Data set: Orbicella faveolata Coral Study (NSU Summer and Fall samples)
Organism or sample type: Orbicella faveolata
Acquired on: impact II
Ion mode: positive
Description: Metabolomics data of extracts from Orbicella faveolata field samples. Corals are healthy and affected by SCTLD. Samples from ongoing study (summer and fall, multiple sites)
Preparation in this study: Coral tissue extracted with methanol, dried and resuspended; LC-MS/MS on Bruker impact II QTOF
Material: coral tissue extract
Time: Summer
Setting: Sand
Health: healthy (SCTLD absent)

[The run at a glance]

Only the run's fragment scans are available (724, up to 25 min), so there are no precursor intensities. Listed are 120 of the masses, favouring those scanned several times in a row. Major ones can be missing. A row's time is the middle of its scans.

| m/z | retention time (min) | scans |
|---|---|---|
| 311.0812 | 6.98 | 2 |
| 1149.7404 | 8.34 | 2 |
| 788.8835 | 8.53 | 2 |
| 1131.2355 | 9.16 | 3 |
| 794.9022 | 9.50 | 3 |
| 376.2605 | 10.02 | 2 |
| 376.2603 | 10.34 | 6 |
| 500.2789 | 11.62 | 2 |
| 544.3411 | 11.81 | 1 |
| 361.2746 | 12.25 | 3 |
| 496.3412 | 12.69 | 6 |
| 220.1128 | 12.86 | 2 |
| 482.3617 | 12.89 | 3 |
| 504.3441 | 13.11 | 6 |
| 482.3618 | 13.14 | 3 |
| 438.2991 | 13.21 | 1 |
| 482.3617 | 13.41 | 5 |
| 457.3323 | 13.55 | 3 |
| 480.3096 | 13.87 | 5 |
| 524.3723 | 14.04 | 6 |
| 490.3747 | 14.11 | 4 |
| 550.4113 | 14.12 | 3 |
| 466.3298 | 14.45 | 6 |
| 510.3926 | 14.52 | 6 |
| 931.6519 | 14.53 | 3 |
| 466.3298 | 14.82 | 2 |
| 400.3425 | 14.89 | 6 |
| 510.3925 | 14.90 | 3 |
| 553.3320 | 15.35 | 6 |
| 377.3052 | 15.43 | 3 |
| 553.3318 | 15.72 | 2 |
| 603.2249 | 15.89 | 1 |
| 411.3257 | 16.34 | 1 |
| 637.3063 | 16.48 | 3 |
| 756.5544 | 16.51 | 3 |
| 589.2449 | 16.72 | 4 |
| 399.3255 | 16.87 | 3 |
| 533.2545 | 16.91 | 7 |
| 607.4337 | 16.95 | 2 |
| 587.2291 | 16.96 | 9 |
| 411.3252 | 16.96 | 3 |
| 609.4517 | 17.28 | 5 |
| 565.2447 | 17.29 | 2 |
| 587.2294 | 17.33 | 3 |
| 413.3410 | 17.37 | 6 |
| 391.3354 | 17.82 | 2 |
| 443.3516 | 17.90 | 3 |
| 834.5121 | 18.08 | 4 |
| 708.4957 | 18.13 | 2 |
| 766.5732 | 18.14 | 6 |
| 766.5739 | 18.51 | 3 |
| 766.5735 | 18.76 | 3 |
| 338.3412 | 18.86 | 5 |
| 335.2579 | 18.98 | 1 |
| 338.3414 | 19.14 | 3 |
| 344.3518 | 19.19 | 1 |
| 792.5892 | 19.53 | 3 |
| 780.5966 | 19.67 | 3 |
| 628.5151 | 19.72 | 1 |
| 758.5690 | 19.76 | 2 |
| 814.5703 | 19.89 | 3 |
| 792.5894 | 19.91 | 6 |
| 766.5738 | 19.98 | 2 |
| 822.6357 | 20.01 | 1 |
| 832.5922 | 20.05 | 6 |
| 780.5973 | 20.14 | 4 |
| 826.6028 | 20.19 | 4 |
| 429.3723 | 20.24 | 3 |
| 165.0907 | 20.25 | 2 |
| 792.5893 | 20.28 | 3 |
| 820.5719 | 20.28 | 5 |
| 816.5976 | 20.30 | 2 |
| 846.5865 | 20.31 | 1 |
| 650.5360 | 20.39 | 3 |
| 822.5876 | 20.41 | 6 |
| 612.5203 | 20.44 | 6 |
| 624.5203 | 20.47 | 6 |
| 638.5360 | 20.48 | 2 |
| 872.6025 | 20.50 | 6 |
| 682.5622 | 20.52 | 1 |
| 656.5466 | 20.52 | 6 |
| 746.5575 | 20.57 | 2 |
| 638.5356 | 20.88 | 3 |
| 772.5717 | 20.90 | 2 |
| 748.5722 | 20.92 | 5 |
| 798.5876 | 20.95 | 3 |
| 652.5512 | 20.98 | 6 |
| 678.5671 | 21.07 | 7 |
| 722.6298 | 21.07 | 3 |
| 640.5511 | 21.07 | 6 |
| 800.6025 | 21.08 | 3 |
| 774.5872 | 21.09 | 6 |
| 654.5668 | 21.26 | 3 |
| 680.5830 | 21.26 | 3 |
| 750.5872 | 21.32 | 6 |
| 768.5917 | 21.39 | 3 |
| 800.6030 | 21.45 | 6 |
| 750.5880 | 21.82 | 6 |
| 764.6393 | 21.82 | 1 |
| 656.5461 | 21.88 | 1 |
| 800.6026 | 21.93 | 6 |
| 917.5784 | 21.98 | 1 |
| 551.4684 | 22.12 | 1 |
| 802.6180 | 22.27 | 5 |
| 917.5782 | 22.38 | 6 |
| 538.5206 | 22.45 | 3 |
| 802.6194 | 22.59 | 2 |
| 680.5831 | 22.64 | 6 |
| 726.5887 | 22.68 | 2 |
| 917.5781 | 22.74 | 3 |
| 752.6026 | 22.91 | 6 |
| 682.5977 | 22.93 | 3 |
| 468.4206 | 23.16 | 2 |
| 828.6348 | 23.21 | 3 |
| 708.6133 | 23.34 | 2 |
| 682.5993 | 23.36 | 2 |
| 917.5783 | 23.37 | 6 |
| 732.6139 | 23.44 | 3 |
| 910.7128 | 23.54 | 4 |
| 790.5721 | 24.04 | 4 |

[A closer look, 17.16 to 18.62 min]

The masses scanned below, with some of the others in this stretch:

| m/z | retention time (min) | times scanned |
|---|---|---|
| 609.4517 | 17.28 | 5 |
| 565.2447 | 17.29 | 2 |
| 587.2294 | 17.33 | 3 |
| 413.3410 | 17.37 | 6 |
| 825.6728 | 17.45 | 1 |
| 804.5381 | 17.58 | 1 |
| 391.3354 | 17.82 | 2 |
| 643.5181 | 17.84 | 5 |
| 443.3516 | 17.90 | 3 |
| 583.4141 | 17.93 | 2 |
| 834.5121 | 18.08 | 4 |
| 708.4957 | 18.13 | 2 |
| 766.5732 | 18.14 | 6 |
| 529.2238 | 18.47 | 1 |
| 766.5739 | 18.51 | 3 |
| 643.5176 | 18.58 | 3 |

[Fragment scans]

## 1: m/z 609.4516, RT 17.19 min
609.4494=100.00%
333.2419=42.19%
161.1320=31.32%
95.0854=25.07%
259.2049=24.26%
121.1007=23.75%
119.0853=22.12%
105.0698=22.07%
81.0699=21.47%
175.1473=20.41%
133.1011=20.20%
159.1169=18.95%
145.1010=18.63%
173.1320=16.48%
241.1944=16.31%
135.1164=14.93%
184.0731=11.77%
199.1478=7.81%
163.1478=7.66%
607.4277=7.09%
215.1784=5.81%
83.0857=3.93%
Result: Best ion formula, uncertain: C39H61O5+.
Peaks:
  m/z 81.0699 C6H9+
  m/z 83.0857 C6H11+
  m/z 95.0854 C7H11+
  m/z 105.0698 C8H9+
  m/z 119.0853 C9H11+
  m/z 121.1007 C9H13+
  m/z 133.1011 C10H13+
  m/z 135.1164 C10H15+
  m/z 145.1010 C11H13+
  m/z 159.1169 C12H15+
  m/z 161.1320 C12H17+
  m/z 163.1478 C12H19+
  m/z 173.1320 C13H17+
  m/z 175.1473 C13H19+
  m/z 199.1478 C15H19+
  m/z 215.1784 C16H23+
  m/z 241.1944 C18H25+
  m/z 259.2049 C18H27O+
  m/z 333.2419 C21H33O3+
  m/z 609.4494 C39H61O5+ (precursor)

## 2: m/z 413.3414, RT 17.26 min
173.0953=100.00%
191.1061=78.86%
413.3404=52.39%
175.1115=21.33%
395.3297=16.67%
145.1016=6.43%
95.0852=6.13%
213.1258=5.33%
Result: Likely formula C28H44O2 ([M+H]+, ion C28H45O2+). (p = 0.98). Likely class: Steroids and steroid derivatives.
Peaks:
  m/z 95.0852 C7H11+
  m/z 145.1016 C11H13+
  m/z 173.0953 C12H13O+
  m/z 175.1115 C12H15O+
  m/z 191.1061 C12H15O2+
  m/z 395.3297 C28H43O+ (loss of H2O)
  m/z 413.3404 C28H45O2+ (precursor)
Chance of each structure for C28H44O2 [M+H]+:
  CC(C)C(C)CCC(C)C1CCC2C3=C(CCC21C)C1(C)CCC(O)CC1=CC3=O (in silico): 0.20
  other: 0.80

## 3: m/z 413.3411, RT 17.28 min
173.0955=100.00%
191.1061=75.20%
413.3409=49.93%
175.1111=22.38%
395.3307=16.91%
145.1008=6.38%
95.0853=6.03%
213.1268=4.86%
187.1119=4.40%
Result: Likely formula C28H44O2 ([M+H]+, ion C28H45O2+). (p = 0.98). Likely class: Steroids and steroid derivatives.
Peaks:
  m/z 95.0853 C7H11+
  m/z 145.1008 C11H13+
  m/z 173.0955 C12H13O+
  m/z 175.1111 C12H15O+
  m/z 187.1119 C13H15O+
  m/z 191.1061 C12H15O2+
  m/z 213.1268 C15H17O+
  m/z 395.3307 C28H43O+ (loss of H2O)
  m/z 413.3409 C28H45O2+ (precursor)
Chance of each structure for C28H44O2 [M+H]+:
  CC(C)C(C)CCC(C)C1CCC2C3=C(CCC21C)C1(C)CCC(O)CC1=CC3=O (in silico): 0.20
  other: 0.80

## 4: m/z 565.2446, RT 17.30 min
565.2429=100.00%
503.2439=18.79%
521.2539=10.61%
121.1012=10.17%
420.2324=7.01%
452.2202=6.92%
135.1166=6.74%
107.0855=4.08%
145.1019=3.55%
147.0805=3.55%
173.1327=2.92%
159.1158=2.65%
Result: Losses from the precursor: CO2 to 521.2539. Small ions: 173.1327 C13H17+, 145.1019 C11H13+, 135.1166 C10H15+, 121.1012 C9H13+, 107.0855 C8H11+. Ranked ion formulas (unconfirmed): C32H37O9+ 0.34. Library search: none.

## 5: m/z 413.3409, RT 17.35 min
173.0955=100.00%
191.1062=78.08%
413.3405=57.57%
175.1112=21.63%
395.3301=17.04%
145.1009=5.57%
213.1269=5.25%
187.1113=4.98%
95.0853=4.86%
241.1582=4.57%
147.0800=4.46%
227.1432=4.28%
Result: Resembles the [M+H-H2O]+ spectrum of Ergosterol peroxide (CC(C)C(C)C=CC(C)C1CCC2C1(C)CCC1C23C=CC2(CC(O)CCC12C)OO3, m/z 411.3258); the precursor differs by +H2. That gives C28H45O2+. Reads as two more hydrogens (a reduced form). Treat the relationship as a lead only.
Peaks:
  m/z 95.0853 C7H11+
  m/z 145.1009 C11H13+
  m/z 147.0800 C10H11O+
  m/z 173.0955 C12H13O+
  m/z 175.1112 C12H15O+
  m/z 187.1113 C13H15O+
  m/z 191.1062 C12H15O2+
  m/z 213.1269 C15H17O+
  m/z 227.1432 C16H19O+ (loss of C12H26O)
  m/z 241.1582 C17H21O+ (loss of C11H24O)
  m/z 395.3301 C28H43O+ (loss of H2O)
  m/z 413.3405 C28H45O2+ (precursor)

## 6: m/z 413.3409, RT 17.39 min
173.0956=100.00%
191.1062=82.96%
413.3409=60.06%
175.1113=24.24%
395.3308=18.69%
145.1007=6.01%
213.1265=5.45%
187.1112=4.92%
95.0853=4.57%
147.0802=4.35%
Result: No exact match. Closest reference: Ergosterol peroxide, CC(C)C(C)C=CC(C)C1CCC2C1(C)CCC1C23C=CC2(CC(O)CCC12C)OO3 ([M+H-H2O]+ 411.3258), shifted by +2.0157 (+H2). Ion formula C28H45O2+. Probably two more hydrogens (a reduced form); the site is not known. The scaffold is a hypothesis.
Peaks:
  m/z 95.0853 C7H11+
  m/z 145.1007 C11H13+
  m/z 147.0802 C10H11O+
  m/z 173.0956 C12H13O+
  m/z 175.1113 C12H15O+
  m/z 187.1112 C13H15O+
  m/z 191.1062 C12H15O2+
  m/z 213.1265 C15H17O+
  m/z 395.3308 C28H43O+ (loss of H2O)
  m/z 413.3409 C28H45O2+ (precursor)

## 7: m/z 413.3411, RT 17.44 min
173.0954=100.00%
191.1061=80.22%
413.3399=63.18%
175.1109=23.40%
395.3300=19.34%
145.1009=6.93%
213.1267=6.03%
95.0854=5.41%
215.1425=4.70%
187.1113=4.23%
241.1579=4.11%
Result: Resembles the [M+H-H2O]+ spectrum of Ergosterol peroxide (CC(C)C(C)C=CC(C)C1CCC2C1(C)CCC1C23C=CC2(CC(O)CCC12C)OO3, m/z 411.3258); the precursor differs by +H2. That gives C28H45O2+. Suggests two more hydrogens (a reduced form). Treat the relationship as a lead only.
Peaks:
  m/z 95.0854 C7H11+
  m/z 145.1009 C11H13+
  m/z 173.0954 C12H13O+
  m/z 175.1109 C12H15O+
  m/z 187.1113 C13H15O+
  m/z 191.1061 C12H15O2+
  m/z 213.1267 C15H17O+
  m/z 215.1425 C15H19O+ (loss of C13H26O)
  m/z 241.1579 C17H21O+ (loss of C11H24O)
  m/z 395.3300 C28H43O+ (loss of H2O)
  m/z 413.3399 C28H45O2+ (precursor)

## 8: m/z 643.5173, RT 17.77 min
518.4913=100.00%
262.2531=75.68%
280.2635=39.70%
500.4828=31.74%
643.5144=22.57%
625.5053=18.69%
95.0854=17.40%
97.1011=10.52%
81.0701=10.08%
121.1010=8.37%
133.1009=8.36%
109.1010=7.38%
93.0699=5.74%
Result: Likely formula C36H71N2O5P ([M+H]+, ion C36H72N2O5P+). (p = 0.73).
Peaks:
  m/z 81.0701 C6H9+
  m/z 93.0699 C7H9+
  m/z 95.0854 C7H11+
  m/z 97.1011 C7H13+
  m/z 109.1010 C8H13+
  m/z 121.1010 C9H13+
  m/z 133.1009 C10H13+
  m/z 262.2531 C18H32N+
  m/z 280.2635 C18H34NO+
  m/z 500.4828 C34H62NO+
  m/z 518.4913 C34H64NO2+ (loss of C2H8NO3P)
  m/z 625.5053 C36H70N2O4P+ (loss of H2O)
  m/z 643.5144 C36H72N2O5P+ (precursor)
Chance of each structure for C36H71N2O5P [M+H]+:
  CCCCCCCCCC=CCCC=CC(O)C(COP(=O)(O)CCN)NC(=O)CCCCCCCCCCCCCCC: 0.57
  other: 0.43

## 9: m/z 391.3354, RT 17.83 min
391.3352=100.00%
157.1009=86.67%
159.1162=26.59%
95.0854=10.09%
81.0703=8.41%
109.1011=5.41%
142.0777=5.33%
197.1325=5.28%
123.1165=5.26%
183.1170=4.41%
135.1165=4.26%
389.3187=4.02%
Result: Best ion formula, uncertain: C29H43+. This ion alone may not settle the call. (p = 0.60).
Peaks:
  m/z 81.0703 C6H9+
  m/z 95.0854 C7H11+
  m/z 109.1011 C8H13+
  m/z 123.1165 C9H15+
  m/z 135.1165 C10H15+
  m/z 157.1009 C12H13+
  m/z 159.1162 C12H15+
  m/z 183.1170 C14H15+
  m/z 197.1325 C15H17+ (loss of C14H26)
  m/z 391.3352 C29H43+ (precursor)

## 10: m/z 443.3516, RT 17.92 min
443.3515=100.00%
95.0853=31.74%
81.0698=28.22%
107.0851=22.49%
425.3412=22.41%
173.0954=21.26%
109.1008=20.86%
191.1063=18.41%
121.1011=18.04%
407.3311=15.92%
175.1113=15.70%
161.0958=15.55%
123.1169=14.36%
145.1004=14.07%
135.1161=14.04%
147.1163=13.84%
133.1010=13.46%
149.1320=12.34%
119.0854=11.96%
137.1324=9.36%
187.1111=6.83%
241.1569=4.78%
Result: Likely formula C29H46O3 ([M+H]+, ion C29H47O3+). (p = 0.81). Likely class: Steroids and steroid derivatives.
Peaks:
  m/z 81.0698 C6H9+
  m/z 95.0853 C7H11+
  m/z 107.0851 C8H11+
  m/z 109.1008 C8H13+
  m/z 119.0854 C9H11+
  m/z 121.1011 C9H13+
  m/z 123.1169 C9H15+
  m/z 133.1010 C10H13+
  m/z 135.1161 C10H15+
  m/z 137.1324 C10H17+
  m/z 145.1004 C11H13+
  m/z 147.1163 C11H15+
  m/z 149.1320 C11H17+
  m/z 161.0958 C11H13O+
  m/z 173.0954 C12H13O+
  m/z 175.1113 C12H15O+
  m/z 187.1111 C13H15O+
  m/z 191.1063 C12H15O2+
  m/z 407.3311 C29H43O+ (loss of 2 H2O)
  m/z 425.3412 C29H45O2+ (loss of H2O)
  m/z 443.3515 C29H47O3+ (precursor)
Chance of each structure for C29H46O3 [M+H]+:
  CC(CCC(C)C1CCC2C3=CC(=O)C4(O)CC(O)CCC4(C)C3CCC21C)C1CC1C: 0.07
  CC(CCC(C)C1CCC2C1(C)CCC1C23C=CC2(CC(O)CCC12C)OO3)C1CC1C: 0.05
  other: 0.88

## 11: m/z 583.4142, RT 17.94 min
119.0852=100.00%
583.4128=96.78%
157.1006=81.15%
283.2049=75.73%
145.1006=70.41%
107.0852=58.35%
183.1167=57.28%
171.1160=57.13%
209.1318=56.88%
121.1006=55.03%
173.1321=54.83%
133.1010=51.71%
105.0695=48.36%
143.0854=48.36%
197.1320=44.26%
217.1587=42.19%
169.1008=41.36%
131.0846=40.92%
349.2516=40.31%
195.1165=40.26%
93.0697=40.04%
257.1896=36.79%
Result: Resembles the [M+H]+ spectrum of Alloxanthin (CC(C#CC1=C(C)CC(O)CC1(C)C)=CC=CC(C)=CC=CC=C(C)C=CC=C(C)C#CC1=C(C)CC(O)CC1(C)C, m/z 565.4040); the precursor differs by +H2O. That gives C40H55O3+. Probably water added: a hydrated form, or a less dehydrated ion of the same compound; the site is not known. The scaffold is a hypothesis.
Peaks:
  m/z 105.0695 C8H9+
  m/z 107.0852 C8H11+
  m/z 119.0852 C9H11+
  m/z 121.1006 C9H13+
  m/z 131.0846 C10H11+
  m/z 133.1010 C10H13+
  m/z 143.0854 C11H11+
  m/z 145.1006 C11H13+
  m/z 157.1006 C12H13+
  m/z 169.1008 C13H13+
  m/z 171.1160 C13H15+
  m/z 173.1321 C13H17+
  m/z 183.1167 C14H15+
  m/z 195.1165 C15H15+
  m/z 197.1320 C15H17+
  m/z 209.1318 C16H17+
  m/z 217.1587 C15H21O+
  m/z 283.2049 C20H27O+
  m/z 583.4128 C40H55O3+ (precursor)

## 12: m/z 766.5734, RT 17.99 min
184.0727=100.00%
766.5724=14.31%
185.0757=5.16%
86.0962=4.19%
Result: The ion is C44H81NO7P+. (p = 1.00). Likely class: Glycerophospholipids.
Peaks:
  m/z 86.0962 C5H12N+
  m/z 766.5724 C44H81NO7P+ (precursor)

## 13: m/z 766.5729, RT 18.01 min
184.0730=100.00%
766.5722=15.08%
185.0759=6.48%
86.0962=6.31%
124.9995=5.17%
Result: Level 3: PC O-36:5 | C44H80NO7P | [M+H]+.
Peaks:
  m/z 86.0962 C5H12N+
  m/z 124.9995 C2H6O4P+
  m/z 766.5722 C44H81NO7P+ (precursor)

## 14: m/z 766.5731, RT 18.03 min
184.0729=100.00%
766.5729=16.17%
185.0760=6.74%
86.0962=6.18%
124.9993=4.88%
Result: ether phosphatidylcholine; PC O-36:5; C44H80NO7P; [M+H]+. Sum composition; the individual chains are not resolved.
Peaks:
  m/z 86.0962 C5H12N+
  m/z 124.9993 C2H6O4P+
  m/z 766.5729 C44H81NO7P+ (precursor)

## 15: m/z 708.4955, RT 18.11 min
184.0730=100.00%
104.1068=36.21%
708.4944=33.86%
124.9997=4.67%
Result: Tentatively the lipid LPC 32:6 (C40H70NO7P, [M+H]+). (p = 0.67).
Peaks:
  m/z 104.1068 C5H14NO+
  m/z 124.9997 C2H6O4P+
  m/z 708.4944 C40H71NO7P+ (precursor)

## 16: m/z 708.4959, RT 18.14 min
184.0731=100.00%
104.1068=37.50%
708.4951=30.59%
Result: Likely the lipid LPC 32:6 (C40H70NO7P, [M+H]+). (p = 0.80).
Peaks:
  m/z 104.1068 C5H14NO+
  m/z 708.4951 C40H71NO7P+ (precursor)

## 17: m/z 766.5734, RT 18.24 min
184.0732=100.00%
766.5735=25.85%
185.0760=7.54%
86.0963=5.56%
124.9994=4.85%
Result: Lipid: PC O-36:5 (C44H80NO7P, [M+H]+). Sum composition; the individual chains are not resolved.
Peaks:
  m/z 86.0963 C5H12N+
  m/z 124.9994 C2H6O4P+
  m/z 766.5735 C44H81NO7P+ (precursor)

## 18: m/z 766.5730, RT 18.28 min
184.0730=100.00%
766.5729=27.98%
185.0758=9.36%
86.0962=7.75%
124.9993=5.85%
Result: Lipid: PC O-36:5 (C44H80NO7P, [M+H]+).
Peaks:
  m/z 86.0962 C5H12N+
  m/z 124.9993 C2H6O4P+
  m/z 766.5729 C44H81NO7P+ (precursor)

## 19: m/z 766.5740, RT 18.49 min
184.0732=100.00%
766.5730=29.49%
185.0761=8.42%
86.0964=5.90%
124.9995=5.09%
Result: [M+H]+ of PC O-36:5, C44H80NO7P (rule-based lipid annotation).
Peaks:
  m/z 86.0964 C5H12N+
  m/z 124.9995 C2H6O4P+
  m/z 766.5730 C44H81NO7P+ (precursor)

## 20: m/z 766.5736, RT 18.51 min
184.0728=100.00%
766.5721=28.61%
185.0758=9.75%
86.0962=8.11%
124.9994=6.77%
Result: [M+H]+ of PC O-36:5, C44H80NO7P (rule-based lipid annotation).
Peaks:
  m/z 86.0962 C5H12N+
  m/z 124.9994 C2H6O4P+
  m/z 766.5721 C44H81NO7P+ (precursor)

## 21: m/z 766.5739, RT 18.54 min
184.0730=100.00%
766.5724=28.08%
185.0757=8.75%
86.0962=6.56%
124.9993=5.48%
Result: [M+H]+ of PC O-36:5, C44H80NO7P (rule-based lipid annotation).
Peaks:
  m/z 86.0962 C5H12N+
  m/z 124.9993 C2H6O4P+
  m/z 766.5724 C44H81NO7P+ (precursor)

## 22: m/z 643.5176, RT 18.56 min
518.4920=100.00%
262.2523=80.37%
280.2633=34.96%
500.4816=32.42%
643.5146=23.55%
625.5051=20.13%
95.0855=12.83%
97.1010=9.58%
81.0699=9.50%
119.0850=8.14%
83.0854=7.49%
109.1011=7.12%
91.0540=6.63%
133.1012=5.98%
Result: Likely formula C36H71N2O5P ([M+H]+, ion C36H72N2O5P+). (p = 0.73).
Peaks:
  m/z 81.0699 C6H9+
  m/z 83.0854 C6H11+
  m/z 91.0540 C7H7+
  m/z 95.0855 C7H11+
  m/z 97.1010 C7H13+
  m/z 109.1011 C8H13+
  m/z 119.0850 C9H11+
  m/z 133.1012 C10H13+
  m/z 262.2523 C18H32N+
  m/z 280.2633 C18H34NO+
  m/z 500.4816 C34H62NO+
  m/z 518.4920 C34H64NO2+ (loss of C2H8NO3P)
  m/z 625.5051 C36H70N2O4P+ (loss of H2O)
  m/z 643.5146 C36H72N2O5P+ (precursor)
Chance of each structure for C36H71N2O5P [M+H]+:
  CCCCCCCCCC=CCCC=CC(O)C(COP(=O)(O)CCN)NC(=O)CCCCCCCCCCCCCCC: 0.57
  other: 0.43

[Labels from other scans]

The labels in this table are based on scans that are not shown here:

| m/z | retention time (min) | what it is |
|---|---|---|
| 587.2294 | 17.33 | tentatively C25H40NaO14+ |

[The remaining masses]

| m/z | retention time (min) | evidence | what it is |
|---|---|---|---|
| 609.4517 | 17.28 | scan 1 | tentatively C39H61O5+ |
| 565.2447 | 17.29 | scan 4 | unknown |
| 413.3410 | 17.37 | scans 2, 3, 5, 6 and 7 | probably C28H44O2 [M+H]+ |
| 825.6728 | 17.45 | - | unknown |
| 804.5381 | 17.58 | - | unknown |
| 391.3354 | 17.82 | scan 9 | tentatively C29H43+ |
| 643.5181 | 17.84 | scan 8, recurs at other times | probably C36H71N2O5P [M+H]+ (perhaps background, or a peak's tail) |
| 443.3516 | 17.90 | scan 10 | probably C29H46O3 [M+H]+ |
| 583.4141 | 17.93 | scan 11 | C40H55O3+ |
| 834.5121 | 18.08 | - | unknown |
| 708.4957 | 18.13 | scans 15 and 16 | likely LPC 32:6, C40H70NO7P [M+H]+ |
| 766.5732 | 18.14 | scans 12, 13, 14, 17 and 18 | PC O-36:5, C44H80NO7P [M+H]+ |
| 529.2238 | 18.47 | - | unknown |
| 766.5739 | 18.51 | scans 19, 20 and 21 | PC O-36:5, C44H80NO7P [M+H]+ |
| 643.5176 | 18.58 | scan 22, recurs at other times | probably C36H71N2O5P [M+H]+ (perhaps background, or a peak's tail) |